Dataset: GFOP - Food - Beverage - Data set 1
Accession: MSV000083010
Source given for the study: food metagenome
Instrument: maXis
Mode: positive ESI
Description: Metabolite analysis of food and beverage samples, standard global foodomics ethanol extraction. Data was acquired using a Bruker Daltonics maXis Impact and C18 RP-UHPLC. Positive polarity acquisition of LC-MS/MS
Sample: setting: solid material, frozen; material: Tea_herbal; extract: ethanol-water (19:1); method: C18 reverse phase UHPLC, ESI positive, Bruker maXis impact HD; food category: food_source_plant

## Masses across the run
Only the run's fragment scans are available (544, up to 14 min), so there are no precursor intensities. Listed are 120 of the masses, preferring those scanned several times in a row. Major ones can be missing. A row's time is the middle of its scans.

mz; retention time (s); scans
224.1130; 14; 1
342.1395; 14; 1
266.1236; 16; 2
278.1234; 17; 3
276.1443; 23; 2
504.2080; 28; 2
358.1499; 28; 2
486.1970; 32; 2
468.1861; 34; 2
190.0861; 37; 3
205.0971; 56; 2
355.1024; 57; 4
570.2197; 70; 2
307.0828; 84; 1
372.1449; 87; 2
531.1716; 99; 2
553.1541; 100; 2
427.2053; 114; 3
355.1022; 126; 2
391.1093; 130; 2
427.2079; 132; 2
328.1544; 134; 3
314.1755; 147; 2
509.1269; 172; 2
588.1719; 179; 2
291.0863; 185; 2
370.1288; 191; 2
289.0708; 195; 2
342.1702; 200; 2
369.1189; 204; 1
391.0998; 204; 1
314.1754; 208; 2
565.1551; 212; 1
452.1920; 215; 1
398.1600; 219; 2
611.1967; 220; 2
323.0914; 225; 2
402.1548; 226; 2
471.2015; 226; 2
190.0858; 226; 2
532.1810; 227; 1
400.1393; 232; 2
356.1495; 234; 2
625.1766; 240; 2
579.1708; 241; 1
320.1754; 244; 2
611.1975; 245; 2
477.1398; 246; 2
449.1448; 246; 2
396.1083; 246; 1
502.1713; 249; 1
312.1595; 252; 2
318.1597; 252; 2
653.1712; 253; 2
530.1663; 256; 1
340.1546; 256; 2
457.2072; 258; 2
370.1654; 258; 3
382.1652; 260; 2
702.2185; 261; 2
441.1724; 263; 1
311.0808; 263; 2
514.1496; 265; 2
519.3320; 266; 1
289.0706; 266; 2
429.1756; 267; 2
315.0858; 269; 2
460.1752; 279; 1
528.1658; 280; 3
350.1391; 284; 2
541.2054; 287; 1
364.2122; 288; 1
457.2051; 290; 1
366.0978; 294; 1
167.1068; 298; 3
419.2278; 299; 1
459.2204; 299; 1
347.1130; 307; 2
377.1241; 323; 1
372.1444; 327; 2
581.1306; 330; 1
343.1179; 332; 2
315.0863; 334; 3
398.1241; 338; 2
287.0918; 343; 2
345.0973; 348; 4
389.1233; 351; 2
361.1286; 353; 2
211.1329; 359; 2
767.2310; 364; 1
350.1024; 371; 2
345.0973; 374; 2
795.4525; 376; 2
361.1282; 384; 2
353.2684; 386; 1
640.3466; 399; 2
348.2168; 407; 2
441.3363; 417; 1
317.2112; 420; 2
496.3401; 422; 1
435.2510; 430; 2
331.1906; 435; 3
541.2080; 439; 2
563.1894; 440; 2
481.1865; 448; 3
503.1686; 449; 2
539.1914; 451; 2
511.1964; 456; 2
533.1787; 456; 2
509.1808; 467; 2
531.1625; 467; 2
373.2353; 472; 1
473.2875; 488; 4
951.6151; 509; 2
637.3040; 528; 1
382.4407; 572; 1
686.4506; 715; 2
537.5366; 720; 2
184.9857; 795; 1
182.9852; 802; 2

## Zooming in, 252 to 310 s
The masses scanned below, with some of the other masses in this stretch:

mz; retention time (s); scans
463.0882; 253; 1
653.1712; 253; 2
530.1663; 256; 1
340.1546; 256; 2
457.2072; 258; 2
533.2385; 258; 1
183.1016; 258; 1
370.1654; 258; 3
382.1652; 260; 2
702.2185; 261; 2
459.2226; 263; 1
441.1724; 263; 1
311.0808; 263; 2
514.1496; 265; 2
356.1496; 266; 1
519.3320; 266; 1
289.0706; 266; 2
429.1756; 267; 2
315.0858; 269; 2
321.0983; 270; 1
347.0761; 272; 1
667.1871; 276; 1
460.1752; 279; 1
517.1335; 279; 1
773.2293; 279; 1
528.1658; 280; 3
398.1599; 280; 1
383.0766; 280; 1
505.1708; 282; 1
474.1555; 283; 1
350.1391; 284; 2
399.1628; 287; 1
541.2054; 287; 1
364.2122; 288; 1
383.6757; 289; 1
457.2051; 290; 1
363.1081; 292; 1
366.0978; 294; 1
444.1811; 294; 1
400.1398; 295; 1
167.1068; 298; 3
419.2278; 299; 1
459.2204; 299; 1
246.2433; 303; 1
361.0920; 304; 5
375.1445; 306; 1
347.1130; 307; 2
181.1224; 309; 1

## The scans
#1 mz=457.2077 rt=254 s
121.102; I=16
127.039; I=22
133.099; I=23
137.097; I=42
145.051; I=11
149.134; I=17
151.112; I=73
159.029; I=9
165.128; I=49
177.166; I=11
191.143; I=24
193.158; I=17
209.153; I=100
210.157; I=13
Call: C22H33O10+; most likely C22H32O10 as [M+H]+. No structure assigned. (p = 0.94). Likely class: Fatty Acyls.
Peak formulas, by exact mass: 209.153 C13H21O2+; 193.158 C13H21O+; 191.143 C13H19O+; 165.128 C11H17O+; 159.029 C6H7O5+; 151.112 C10H15O+; 145.051 C6H9O4+; 137.097 C9H13O+; 127.039 C6H7O3+; 121.102 C9H13+
Candidates for C22H32O10 [M+H]+, with the chance of each: CC1=CC(=O)CC(C)(C)C1C=CC(C)OC1OC(COC(=O)CC(=O)O)C(O)C(O)C1O (in silico) 0.15; not listed 0.85

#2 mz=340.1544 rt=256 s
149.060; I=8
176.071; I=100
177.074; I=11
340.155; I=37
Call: C20H22NO4+; most likely C20H21NO4 as [M+H]+. No structure assigned. (p = 0.89).
Peak formulas, by exact mass: 340.155 precursor; 176.071 C10H10NO2+; 149.060 C9H9O2+
Candidates for C20H21NO4 [M+H]+, with the chance of each: Canadine, COc1ccc2c(c1OC)CN1CCc3cc4c(cc3C1C2)OCO4 0.26; not listed 0.74

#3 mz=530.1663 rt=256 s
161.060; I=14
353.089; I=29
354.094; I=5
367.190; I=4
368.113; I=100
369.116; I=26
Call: Best ion formula, uncertain: C26H28NO11+. (p = 0.52).
Peak formulas, by exact mass: 368.113 C20H18NO6+; 353.089 C19H15NO6+•; 161.060 C10H9O2+

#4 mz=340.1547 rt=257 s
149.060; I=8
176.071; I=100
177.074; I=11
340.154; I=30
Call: C20H22NO4+; most likely C20H21NO4 as [M+H]+. No structure assigned. (p = 0.89).
Peak formulas, by exact mass: 340.154 precursor; 176.071 C10H10NO2+; 149.060 C9H9O2+
Candidates for C20H21NO4 [M+H]+, with the chance of each: Canadine, COc1ccc2c(c1OC)CN1CCc3cc4c(cc3C1C2)OCO4 0.26; not listed 0.74

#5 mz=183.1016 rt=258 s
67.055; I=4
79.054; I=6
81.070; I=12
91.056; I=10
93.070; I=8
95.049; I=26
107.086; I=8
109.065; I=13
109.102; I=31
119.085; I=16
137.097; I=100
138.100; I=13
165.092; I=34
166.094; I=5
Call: Level 3: related to the [M+H]+ ion of Terrein, CCCC1CC(=O)C(=O)C1=O, with +C2H4 (+28.0313 Da). Ion C10H15O3+, neutral C10H14O3. The scaffold is a hypothesis.
Peak formulas, by exact mass: 165.092 C10H13O2+ (loss of H2O); 137.097 C9H13O+ (loss of CH2O2); 119.085 C9H11+ (loss of CH2O2 + H2O); 109.102 C8H13+ (loss of C2H2O3); 109.065 C7H9O+ (loss of C3H6O2); 107.086 C8H11+ (loss of C2H4O3); 95.049 C6H7O+ (loss of C4H8O2); 93.070 C7H9+ (loss of C3H6O3); 81.070 C6H9+; 79.054 C6H7+

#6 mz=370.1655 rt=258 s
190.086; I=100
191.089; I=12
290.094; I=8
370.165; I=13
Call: C21H24NO5+; most likely C21H23NO5 as [M+H]+. No structure assigned. (p = 0.92).
Peak formulas, by exact mass: 370.165 precursor; 190.086 C11H12NO2+
Candidates for C21H23NO5 [M+H]+, with the chance of each: Canadaline, COc1ccc(CC2c3cc4c(cc3CCN2C)OCO4)c(C=O)c1OC 0.15; Allocryptopine, COc1ccc2c(c1OC)CN(C)CCc1cc3c(cc1C(=O)C2)OCO3 0.06; COc1ccc2c(c1OC)COC2C1c2cc3c(cc2CCN1C)OCO3 (in silico) 0.04; not listed 0.75

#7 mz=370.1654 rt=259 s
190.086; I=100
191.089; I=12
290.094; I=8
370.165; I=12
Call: C21H24NO5+; most likely C21H23NO5 as [M+H]+. No structure assigned. (p = 0.92).
Peak formulas, by exact mass: 370.165 precursor; 190.086 C11H12NO2+
Candidates for C21H23NO5 [M+H]+, with the chance of each: Canadaline, COc1ccc(CC2c3cc4c(cc3CCN2C)OCO4)c(C=O)c1OC 0.15; Allocryptopine, COc1ccc2c(c1OC)CN(C)CCc1cc3c(cc1C(=O)C2)OCO3 0.06; COc1ccc2c(c1OC)COC2C1c2cc3c(cc2CCN1C)OCO3 (in silico) 0.04; not listed 0.75

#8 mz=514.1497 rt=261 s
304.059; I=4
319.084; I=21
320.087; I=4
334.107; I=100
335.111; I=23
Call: Ranked ion formulas (unconfirmed): C21H28N3O10S+, score 0.39.

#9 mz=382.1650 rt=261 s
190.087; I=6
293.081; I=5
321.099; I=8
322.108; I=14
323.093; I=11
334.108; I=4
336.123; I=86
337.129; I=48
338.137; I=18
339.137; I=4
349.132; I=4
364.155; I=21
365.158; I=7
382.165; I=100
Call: C22H24NO5+; most likely C22H23NO5 as [M+H]+. No structure assigned. (p = 0.76).
Peak formulas, by exact mass: 382.165 precursor; 364.155 C22H22NO4+ (loss of H2O); 336.123 C20H18NO4+ (loss of C2H6O); 334.108 C20H16NO4+; 323.093 C19H15O5+ (loss of C3H9N); 322.108 C19H16NO4+ (loss of C3H8O); 293.081 C18H13O4+ (loss of C4H11NO); 190.087 C11H12NO2+

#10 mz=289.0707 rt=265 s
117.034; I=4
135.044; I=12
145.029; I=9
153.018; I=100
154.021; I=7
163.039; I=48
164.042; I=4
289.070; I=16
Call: Neutral formula C15H12O6 ([M+H]+); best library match Eriodictyol, SMILES O=C1CC(c2ccc(O)c(O)c2)Oc2cc(O)cc(O)c21. The isomer 3-(3,4-Dihydroxyphenyl)-1-(2,4,6-trihydroxyphenyl)prop-2-en-1-one (O=C(C=Cc1ccc(O)c(O)c1)c1c(O)cc(O)cc1O) fits about as well. (Flavonoids).
Peak formulas, by exact mass: 289.070 precursor; 163.039 C9H7O3+; 153.018 C7H5O4+; 145.029 C9H5O2+; 135.044 C8H7O2+; 117.034 C8H5O+

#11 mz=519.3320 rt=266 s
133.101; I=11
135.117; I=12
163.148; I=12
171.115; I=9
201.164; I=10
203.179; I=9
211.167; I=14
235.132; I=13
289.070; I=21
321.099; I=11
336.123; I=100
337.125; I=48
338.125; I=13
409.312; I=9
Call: Best ion formula, uncertain: C30H47O7+.

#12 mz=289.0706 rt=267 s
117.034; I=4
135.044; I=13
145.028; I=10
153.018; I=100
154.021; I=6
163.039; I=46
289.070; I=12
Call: [M+H]+, C15H12O6, O=C1CC(c2ccc(O)c(O)c2)Oc2cc(O)cc(O)c21, Eriodictyol [level 2] The spectrum does not separate it from O=C1c2cc(O)cc(O)c2OCC1c1ccc(O)c(O)c1.
Peak formulas, by exact mass: 289.070 precursor; 163.039 C9H7O3+; 153.018 C7H5O4+; 145.028 C9H5O2+; 135.044 C8H7O2+; 117.034 C8H5O+

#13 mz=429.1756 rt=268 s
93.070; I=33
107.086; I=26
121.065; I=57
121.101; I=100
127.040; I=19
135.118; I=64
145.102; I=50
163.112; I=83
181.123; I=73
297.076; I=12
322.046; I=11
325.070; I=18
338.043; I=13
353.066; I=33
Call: C20H29O10+; most likely C20H28O10 as [M+H]+. No structure assigned. (p = 0.84).
Peak formulas, by exact mass: 297.076 C17H13O5+; 181.123 C11H17O2+; 163.112 C11H15O+; 145.102 C11H13+; 135.118 C10H15+; 127.040 C6H7O3+; 121.101 C9H13+; 121.065 C8H9O+; 107.086 C8H11+; 93.070 C7H9+

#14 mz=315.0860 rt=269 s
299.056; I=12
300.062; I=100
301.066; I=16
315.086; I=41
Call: [M+H]+ of C17H14O6; probably Jaranol, COc1cc(O)c2c(=O)c(OC)c(-c3ccc(O)cc3)oc2c1 or a near isomer. (p = 0.81). Likely class: Flavonoids.
Peak formulas, by exact mass: 315.086 precursor; 300.062 C16H12O6+•; 299.056 C16H11O6+ (loss of CH4)
Candidates for C17H14O6 [M+H]+, with the chance of each: Jaranol, COc1cc(O)c2c(=O)c(OC)c(-c3ccc(O)cc3)oc2c1 0.19; 7,4'-Dihydroxy-3,6-dimethoxyflavone, COc1cc2c(=O)c(OC)c(-c3ccc(O)cc3)oc2cc1O 0.04; Ermanin, COc1ccc(-c2oc3cc(O)cc(O)c3c(=O)c2OC)cc1 0.04; COc1cc2oc(-c3ccc(O)cc3)c(OC)c(=O)c2cc1O (in silico) 0.04; not listed 0.69

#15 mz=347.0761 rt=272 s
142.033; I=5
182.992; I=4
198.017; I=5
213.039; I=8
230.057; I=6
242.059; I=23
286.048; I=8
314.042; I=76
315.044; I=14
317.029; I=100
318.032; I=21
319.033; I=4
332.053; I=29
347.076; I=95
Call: COc1c(O)c(OC)c2oc(-c3ccc(O)c(O)c3)cc(=O)c2c1O or a close isomer (C17H14O8, [M+H]+). (p = 0.90).
Peak formulas, by exact mass: 347.076 precursor; 332.053 C16H12O8+•; 317.029 C15H9O8+ (loss of C2H6); 314.042 C16H10O7+•; 242.059 C14H10O4+•; 213.039 C9H9O6+

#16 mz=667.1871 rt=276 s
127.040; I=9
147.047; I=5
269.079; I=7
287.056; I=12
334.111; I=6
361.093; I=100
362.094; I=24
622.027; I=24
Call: C30H35O17+; most likely C30H34O17 as [M+H]+. No structure assigned. (p = 0.92). Likely class: Flavonoids.
Peak formulas, by exact mass: 361.093 C18H17O8+; 287.056 C15H11O6+; 127.040 C6H7O3+
Candidates for C30H34O17 [M+H]+, with the chance of each: COc1cc(-c2cc(=O)c3c(O)c(OC)c(OC4OC(COC(=O)CC(C)(O)CC(=O)O)C(O)C(O)C4O)c(OC)c3o2)ccc1O 0.13; COc1cc(-c2cc(=O)c3c(O)c(OC)c(O)c(OC)c3o2)ccc1OC1OC(COC(=O)CC(C)(O)CC(=O)O)C(O)C(O)C1O 0.09; COc1cc(-c2cc(=O)c3c(O)c(OC)c(OC4OC(COC(=O)CC(C)(O)CC(=O)O)C(O)C(O)C4O)cc3o2)cc(OC)c1O (in silico) 0.07; not listed 0.71

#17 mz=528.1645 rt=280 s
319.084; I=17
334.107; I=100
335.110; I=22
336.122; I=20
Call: Ranked ion formulas (unconfirmed): C22H30N3O10S+, score 0.32.

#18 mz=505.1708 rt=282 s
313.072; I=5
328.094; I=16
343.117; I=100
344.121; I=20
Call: C25H29O11+; most likely C25H28O11 as [M+H]+. No structure assigned. (p = 0.80).
Peak formulas, by exact mass: 343.117 C19H19O6+; 328.094 C18H16O6+•; 313.072 C17H13O6+

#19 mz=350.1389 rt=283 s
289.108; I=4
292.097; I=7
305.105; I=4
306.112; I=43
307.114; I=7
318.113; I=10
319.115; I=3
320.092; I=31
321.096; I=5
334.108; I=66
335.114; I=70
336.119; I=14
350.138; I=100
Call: Putatively 13-Methylberberine (C21H20NO4, [M]+): COc1ccc2c(C)c3[n+](cc2c1OC)CCc1cc2c(cc1-3)OCO2.
Peak formulas, by exact mass: 350.138 precursor; 334.108 C20H16NO4+ (loss of CH4); 320.092 C19H14NO4+ (loss of C2H6); 318.113 C20H16NO3+ (loss of CH4O); 306.112 C19H16NO3+ (loss of C2H4O); 292.097 C18H14NO3+ (loss of C3H6O)

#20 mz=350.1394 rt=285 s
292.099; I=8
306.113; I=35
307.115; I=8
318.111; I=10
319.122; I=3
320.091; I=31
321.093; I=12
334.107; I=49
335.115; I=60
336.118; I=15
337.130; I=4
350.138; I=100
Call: [M]+ of 13-Methylberberine (C21H20NO4); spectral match. COc1ccc2c(C)c3[n+](cc2c1OC)CCc1cc2c(cc1-3)OCO2.
Peak formulas, by exact mass: 350.138 precursor; 335.115 C20H17NO4+•; 334.107 C20H16NO4+ (loss of CH4); 320.091 C19H14NO4+ (loss of C2H6); 306.113 C19H16NO3+ (loss of C2H4O)

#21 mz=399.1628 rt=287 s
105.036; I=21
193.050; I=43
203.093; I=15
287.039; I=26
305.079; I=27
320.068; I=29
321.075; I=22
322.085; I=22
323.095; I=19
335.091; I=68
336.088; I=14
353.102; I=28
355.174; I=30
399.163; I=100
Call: Composition C17H28NaO9+; not identified further. A better scan would help confirm this. Some main peaks are unassigned, so the spectrum may be mixed.

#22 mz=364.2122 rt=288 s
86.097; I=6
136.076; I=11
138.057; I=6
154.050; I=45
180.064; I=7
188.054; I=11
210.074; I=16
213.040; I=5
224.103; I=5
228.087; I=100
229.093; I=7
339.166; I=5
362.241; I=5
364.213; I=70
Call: Ranked ion formulas (unconfirmed): C20H30NO5+, score 0.71. If C20H30NO5+: assigned product ions: 228.087 C10H14NO5+, 154.050 C7H8NO3+, 136.076 C8H10NO+, 86.097 C5H12N+.

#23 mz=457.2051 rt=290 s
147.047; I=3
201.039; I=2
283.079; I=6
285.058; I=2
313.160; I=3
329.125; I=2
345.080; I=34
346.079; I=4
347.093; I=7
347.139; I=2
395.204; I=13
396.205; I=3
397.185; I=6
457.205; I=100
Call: C20H34NaO10+; most likely C20H34O10 as [M+Na]+. No structure assigned. (p = 0.96).
Peak formulas, by exact mass: 457.205 precursor; 397.185 C18H30NaO8+ (loss of C2H4O2); 395.204 C19H32NaO7+ (loss of CH2O3); 345.080 C12H18NaO10+; 285.058 C10H14NaO8+; 283.079 C11H16NaO7+
Candidates for C20H34O10 [M+Na]+, with the chance of each: C=CC(CCCCC)OC1OC(COC(=O)CC(C)(O)CC(=O)O)C(O)C(O)C1O (in silico) 0.15; not listed 0.85

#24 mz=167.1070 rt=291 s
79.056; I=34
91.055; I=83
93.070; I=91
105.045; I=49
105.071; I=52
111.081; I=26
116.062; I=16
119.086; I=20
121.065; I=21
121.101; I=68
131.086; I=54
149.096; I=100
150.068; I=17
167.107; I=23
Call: Composition C10H15O2+; not identified further. (p = 1.00).
Peak formulas, by exact mass: 167.107 precursor; 149.096 C10H13O+ (loss of H2O); 131.086 C10H11+ (loss of 2 H2O); 121.101 C9H13+ (loss of CH2O2); 121.065 C8H9O+ (loss of C2H6O); 119.086 C9H11+ (loss of CH4O2); 116.062 C9H8+•; 111.081 C7H11O+ (loss of C3H4O); 93.070 C7H9+ (loss of C3H6O2); 91.055 C7H7+ (loss of C3H8O2)
Candidates for C10H14O2 [M+H]+, with the chance of each: Mintlactone, CC1=C2CCC(C)CC2OC1=O 0.06; Rotundifolone, CC(C)=C1CCC2(C)OC2C1=O 0.05; not listed 0.89

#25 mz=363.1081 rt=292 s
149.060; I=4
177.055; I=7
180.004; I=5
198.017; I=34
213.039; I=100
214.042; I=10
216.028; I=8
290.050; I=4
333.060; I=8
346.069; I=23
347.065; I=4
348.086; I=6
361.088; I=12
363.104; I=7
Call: C18H19O8+; most likely C18H18O8 as [M+H]+. No structure assigned. (p = 0.95). Likely class: Flavonoids.
Peak formulas, by exact mass: 363.104 precursor; 333.060 C16H13O8+ (loss of C2H6); 213.039 C9H9O6+; 198.017 C8H6O6+•; 177.055 C10H9O3+; 149.060 C9H9O2+
Candidates for C18H18O8 [M+H]+, with the chance of each: COc1cc(C2CC(=O)c3c(O)c(OC)c(O)c(OC)c3O2)ccc1O (in silico) 0.08; COc1ccc(O)cc1C1CC(=O)c2c(O)c(OC)c(O)c(OC)c2O1 0.05; COc1ccc(C2CC(=O)c3c(OC)c(O)c(OC)c(O)c3O2)cc1O 0.04; not listed 0.83

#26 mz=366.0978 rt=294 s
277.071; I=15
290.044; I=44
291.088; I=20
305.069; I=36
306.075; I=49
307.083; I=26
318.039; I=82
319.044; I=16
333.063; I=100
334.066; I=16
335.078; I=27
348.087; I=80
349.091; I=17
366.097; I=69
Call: C20H16NO6+; most likely C20H15NO6 as [M+H]+. No structure assigned. (p = 0.84).
Peak formulas, by exact mass: 366.097 precursor; 348.087 C20H14NO5+ (loss of H2O); 333.063 C19H11NO5+•; 305.069 C18H11NO4+•; 277.071 C14H13O6+ (loss of C6H3N)

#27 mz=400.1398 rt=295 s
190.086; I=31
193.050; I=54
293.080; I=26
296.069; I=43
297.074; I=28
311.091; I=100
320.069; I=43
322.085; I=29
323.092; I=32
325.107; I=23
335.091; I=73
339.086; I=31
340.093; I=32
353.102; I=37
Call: C21H22NO7+; most likely C21H21NO7 as [M+H]+. No structure assigned. (p = 0.90).
Peak formulas, by exact mass: 353.102 C20H17O6+ (loss of CH5NO); 339.086 C19H15O6+ (loss of C2H7NO); 335.091 C20H15O5+; 325.107 C19H17O5+ (loss of C2H5NO2); 323.092 C19H15O5+ (loss of C2H7NO2); 322.085 C19H14O5+•; 320.069 C19H12O5+•; 311.091 C18H15O5+ (loss of C3H7NO2); 296.069 C17H12O5+•; 293.080 C18H13O4+; 193.050 C10H9O4+; 190.086 C11H12NO2+
Candidates for C21H21NO7 [M+H]+, with the chance of each: COc1ccc2c(c1OC)C(=O)OC2C1c2cc3c(cc2CC[N+]1(C)[O-])OCO3 (in silico) 0.17; not listed 0.83

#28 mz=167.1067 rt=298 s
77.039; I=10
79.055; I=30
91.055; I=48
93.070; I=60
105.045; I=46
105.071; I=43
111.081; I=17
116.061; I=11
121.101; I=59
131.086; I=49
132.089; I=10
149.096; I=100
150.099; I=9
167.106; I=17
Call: Composition C10H15O2+; not identified further. (p = 1.00).
Peak formulas, by exact mass: 167.106 precursor; 149.096 C10H13O+ (loss of H2O); 131.086 C10H11+ (loss of 2 H2O); 121.101 C9H13+ (loss of CH2O2); 111.081 C7H11O+ (loss of C3H4O); 105.071 C8H9+ (loss of C2H6O2); 93.070 C7H9+ (loss of C3H6O2); 91.055 C7H7+ (loss of C3H8O2); 79.055 C6H7+ (loss of C4H8O2); 77.039 C6H5+ (loss of C4H10O2)

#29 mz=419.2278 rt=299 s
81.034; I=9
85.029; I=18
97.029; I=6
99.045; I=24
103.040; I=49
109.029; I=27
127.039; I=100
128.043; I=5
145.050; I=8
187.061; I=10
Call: Best ion formula, uncertain: C20H35O9+. (p = 0.60).
Peak formulas, by exact mass: 187.061 C8H11O5+; 145.050 C6H9O4+; 127.039 C6H7O3+; 109.029 C6H5O2+; 103.040 C4H7O3+; 99.045 C5H7O2+; 97.029 C5H5O2+; 85.029 C4H5O2+; 81.034 C5H5O+
Candidates for C20H36O10 [M+H-H2O]+, with the chance of each: CCCCCC(CC)OC1OC(COC(=O)CC(C)(O)CC(=O)O)C(O)C(O)C1O 0.24; not listed 0.76

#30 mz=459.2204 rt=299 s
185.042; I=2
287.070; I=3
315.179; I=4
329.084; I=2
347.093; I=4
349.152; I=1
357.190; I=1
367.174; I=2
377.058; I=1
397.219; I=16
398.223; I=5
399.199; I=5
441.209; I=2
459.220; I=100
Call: C20H36NaO10+; most likely C20H36O10 as [M+Na]+. No structure assigned. (p = 0.97).
Peak formulas, by exact mass: 459.220 precursor; 399.199 C18H32NaO8+ (loss of C2H4O2); 397.219 C19H34NaO7+ (loss of CH2O3); 367.174 C17H28NaO7+ (loss of C3H8O3); 357.190 C16H30NaO7+; 329.084 C12H18NaO9+; 315.179 C14H28NaO6+; 185.042 C6H10NaO5+
Candidates for C20H36O10 [M+Na]+, with the chance of each: CCCCCC(CC)OC1OC(COC(=O)CC(C)(O)CC(=O)O)C(O)C(O)C1O 0.37; not listed 0.63

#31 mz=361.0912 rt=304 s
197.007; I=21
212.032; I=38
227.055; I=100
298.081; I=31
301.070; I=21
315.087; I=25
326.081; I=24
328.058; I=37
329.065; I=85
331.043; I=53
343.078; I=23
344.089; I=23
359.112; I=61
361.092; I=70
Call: C18H17O8+; most likely C18H16O8 as [M+H]+. No structure assigned. (p = 0.94).
Peak formulas, by exact mass: 361.092 precursor; 344.089 C18H16O7+•; 329.065 C17H13O7+ (loss of CH4O); 328.058 C17H12O7+•; 315.087 C17H15O6+ (loss of CH2O2); 227.055 C10H11O6+; 212.032 C9H8O6+•

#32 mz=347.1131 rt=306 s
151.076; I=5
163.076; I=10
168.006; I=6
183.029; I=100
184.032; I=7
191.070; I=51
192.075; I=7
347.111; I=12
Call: C18H19O7+; most likely C18H18O7 as [M+H]+. No structure assigned. (p = 1.00).
Peak formulas, by exact mass: 347.111 precursor; 191.070 C11H11O3+; 183.029 C8H7O5+; 163.076 C10H11O2+; 151.076 C9H11O2+

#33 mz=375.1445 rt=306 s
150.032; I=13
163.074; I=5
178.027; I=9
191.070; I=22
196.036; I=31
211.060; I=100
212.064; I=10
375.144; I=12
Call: C20H23O7+; most likely C20H22O7 as [M+H]+. No structure assigned. (p = 1.00).
Peak formulas, by exact mass: 375.144 precursor; 211.060 C10H11O5+; 196.036 C9H8O5+•; 191.070 C11H11O3+; 150.032 C8H6O3+•

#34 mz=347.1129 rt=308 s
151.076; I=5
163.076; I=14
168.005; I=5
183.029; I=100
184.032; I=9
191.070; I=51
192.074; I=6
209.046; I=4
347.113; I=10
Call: C18H19O7+; most likely C18H18O7 as [M+H]+. No structure assigned. (p = 1.00).
Peak formulas, by exact mass: 347.113 precursor; 191.070 C11H11O3+; 183.029 C8H7O5+; 163.076 C10H11O2+; 151.076 C9H11O2+

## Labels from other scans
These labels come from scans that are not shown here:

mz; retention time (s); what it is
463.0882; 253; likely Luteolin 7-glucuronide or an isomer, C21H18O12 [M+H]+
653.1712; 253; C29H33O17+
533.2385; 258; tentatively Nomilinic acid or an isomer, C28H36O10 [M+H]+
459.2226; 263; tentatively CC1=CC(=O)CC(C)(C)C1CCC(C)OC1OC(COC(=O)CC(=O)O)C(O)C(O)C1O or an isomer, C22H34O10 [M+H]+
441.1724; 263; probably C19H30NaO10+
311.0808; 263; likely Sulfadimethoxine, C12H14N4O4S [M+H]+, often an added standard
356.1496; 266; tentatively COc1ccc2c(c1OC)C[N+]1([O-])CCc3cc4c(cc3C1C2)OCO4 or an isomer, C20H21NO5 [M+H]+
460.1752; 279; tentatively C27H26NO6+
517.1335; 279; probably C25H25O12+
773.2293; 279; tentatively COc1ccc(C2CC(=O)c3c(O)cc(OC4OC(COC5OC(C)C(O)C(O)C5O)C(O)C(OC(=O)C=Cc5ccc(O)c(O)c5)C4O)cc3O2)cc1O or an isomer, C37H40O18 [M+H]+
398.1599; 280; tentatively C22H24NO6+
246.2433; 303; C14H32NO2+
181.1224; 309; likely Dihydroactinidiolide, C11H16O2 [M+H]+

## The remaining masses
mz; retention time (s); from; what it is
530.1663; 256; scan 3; tentatively C26H28NO11+
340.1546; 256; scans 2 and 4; probably C20H21NO4 [M+H]+
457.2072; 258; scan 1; probably C22H32O10 [M+H]+
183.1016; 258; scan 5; probably C10H14O3 [M+H]+
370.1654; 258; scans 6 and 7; probably C21H23NO5 [M+H]+
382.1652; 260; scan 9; probably C22H23NO5 [M+H]+
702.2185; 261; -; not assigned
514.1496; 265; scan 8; not assigned
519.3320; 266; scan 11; tentatively C30H47O7+
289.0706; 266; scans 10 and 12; putatively Eriodictyol or an isomer, C15H12O6 [M+H]+
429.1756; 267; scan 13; probably C20H28O10 [M+H]+
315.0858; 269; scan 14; likely Jaranol or an isomer, C17H14O6 [M+H]+
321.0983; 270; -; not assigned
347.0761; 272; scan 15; COc1c(O)c(OC)c2oc(-c3ccc(O)c(O)c3)cc(=O)c2c1O or an isomer, C17H14O8 [M+H]+
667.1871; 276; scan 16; probably C30H34O17 [M+H]+
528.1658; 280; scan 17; not assigned
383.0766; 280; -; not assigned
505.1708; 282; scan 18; probably C25H28O11 [M+H]+
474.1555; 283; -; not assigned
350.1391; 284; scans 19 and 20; putatively 13-Methylberberine, C21H20NO4 [M]+
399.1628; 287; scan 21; probably C17H28NaO9+ (the spectrum may be mixed)
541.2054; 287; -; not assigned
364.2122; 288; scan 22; not assigned
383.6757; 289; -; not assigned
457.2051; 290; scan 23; probably C20H34O10 [M+Na]+
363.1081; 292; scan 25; probably C18H18O8 [M+H]+
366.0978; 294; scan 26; probably C20H15NO6 [M+H]+
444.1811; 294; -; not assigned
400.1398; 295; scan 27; probably C21H21NO7 [M+H]+
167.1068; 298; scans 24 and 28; C10H15O2+
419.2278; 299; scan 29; tentatively C20H35O9+
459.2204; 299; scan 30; probably C20H36O10 [M+Na]+
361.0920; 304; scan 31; probably C18H16O8 [M+H]+
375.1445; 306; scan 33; probably C20H22O7 [M+H]+
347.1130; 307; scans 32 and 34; probably C18H18O7 [M+H]+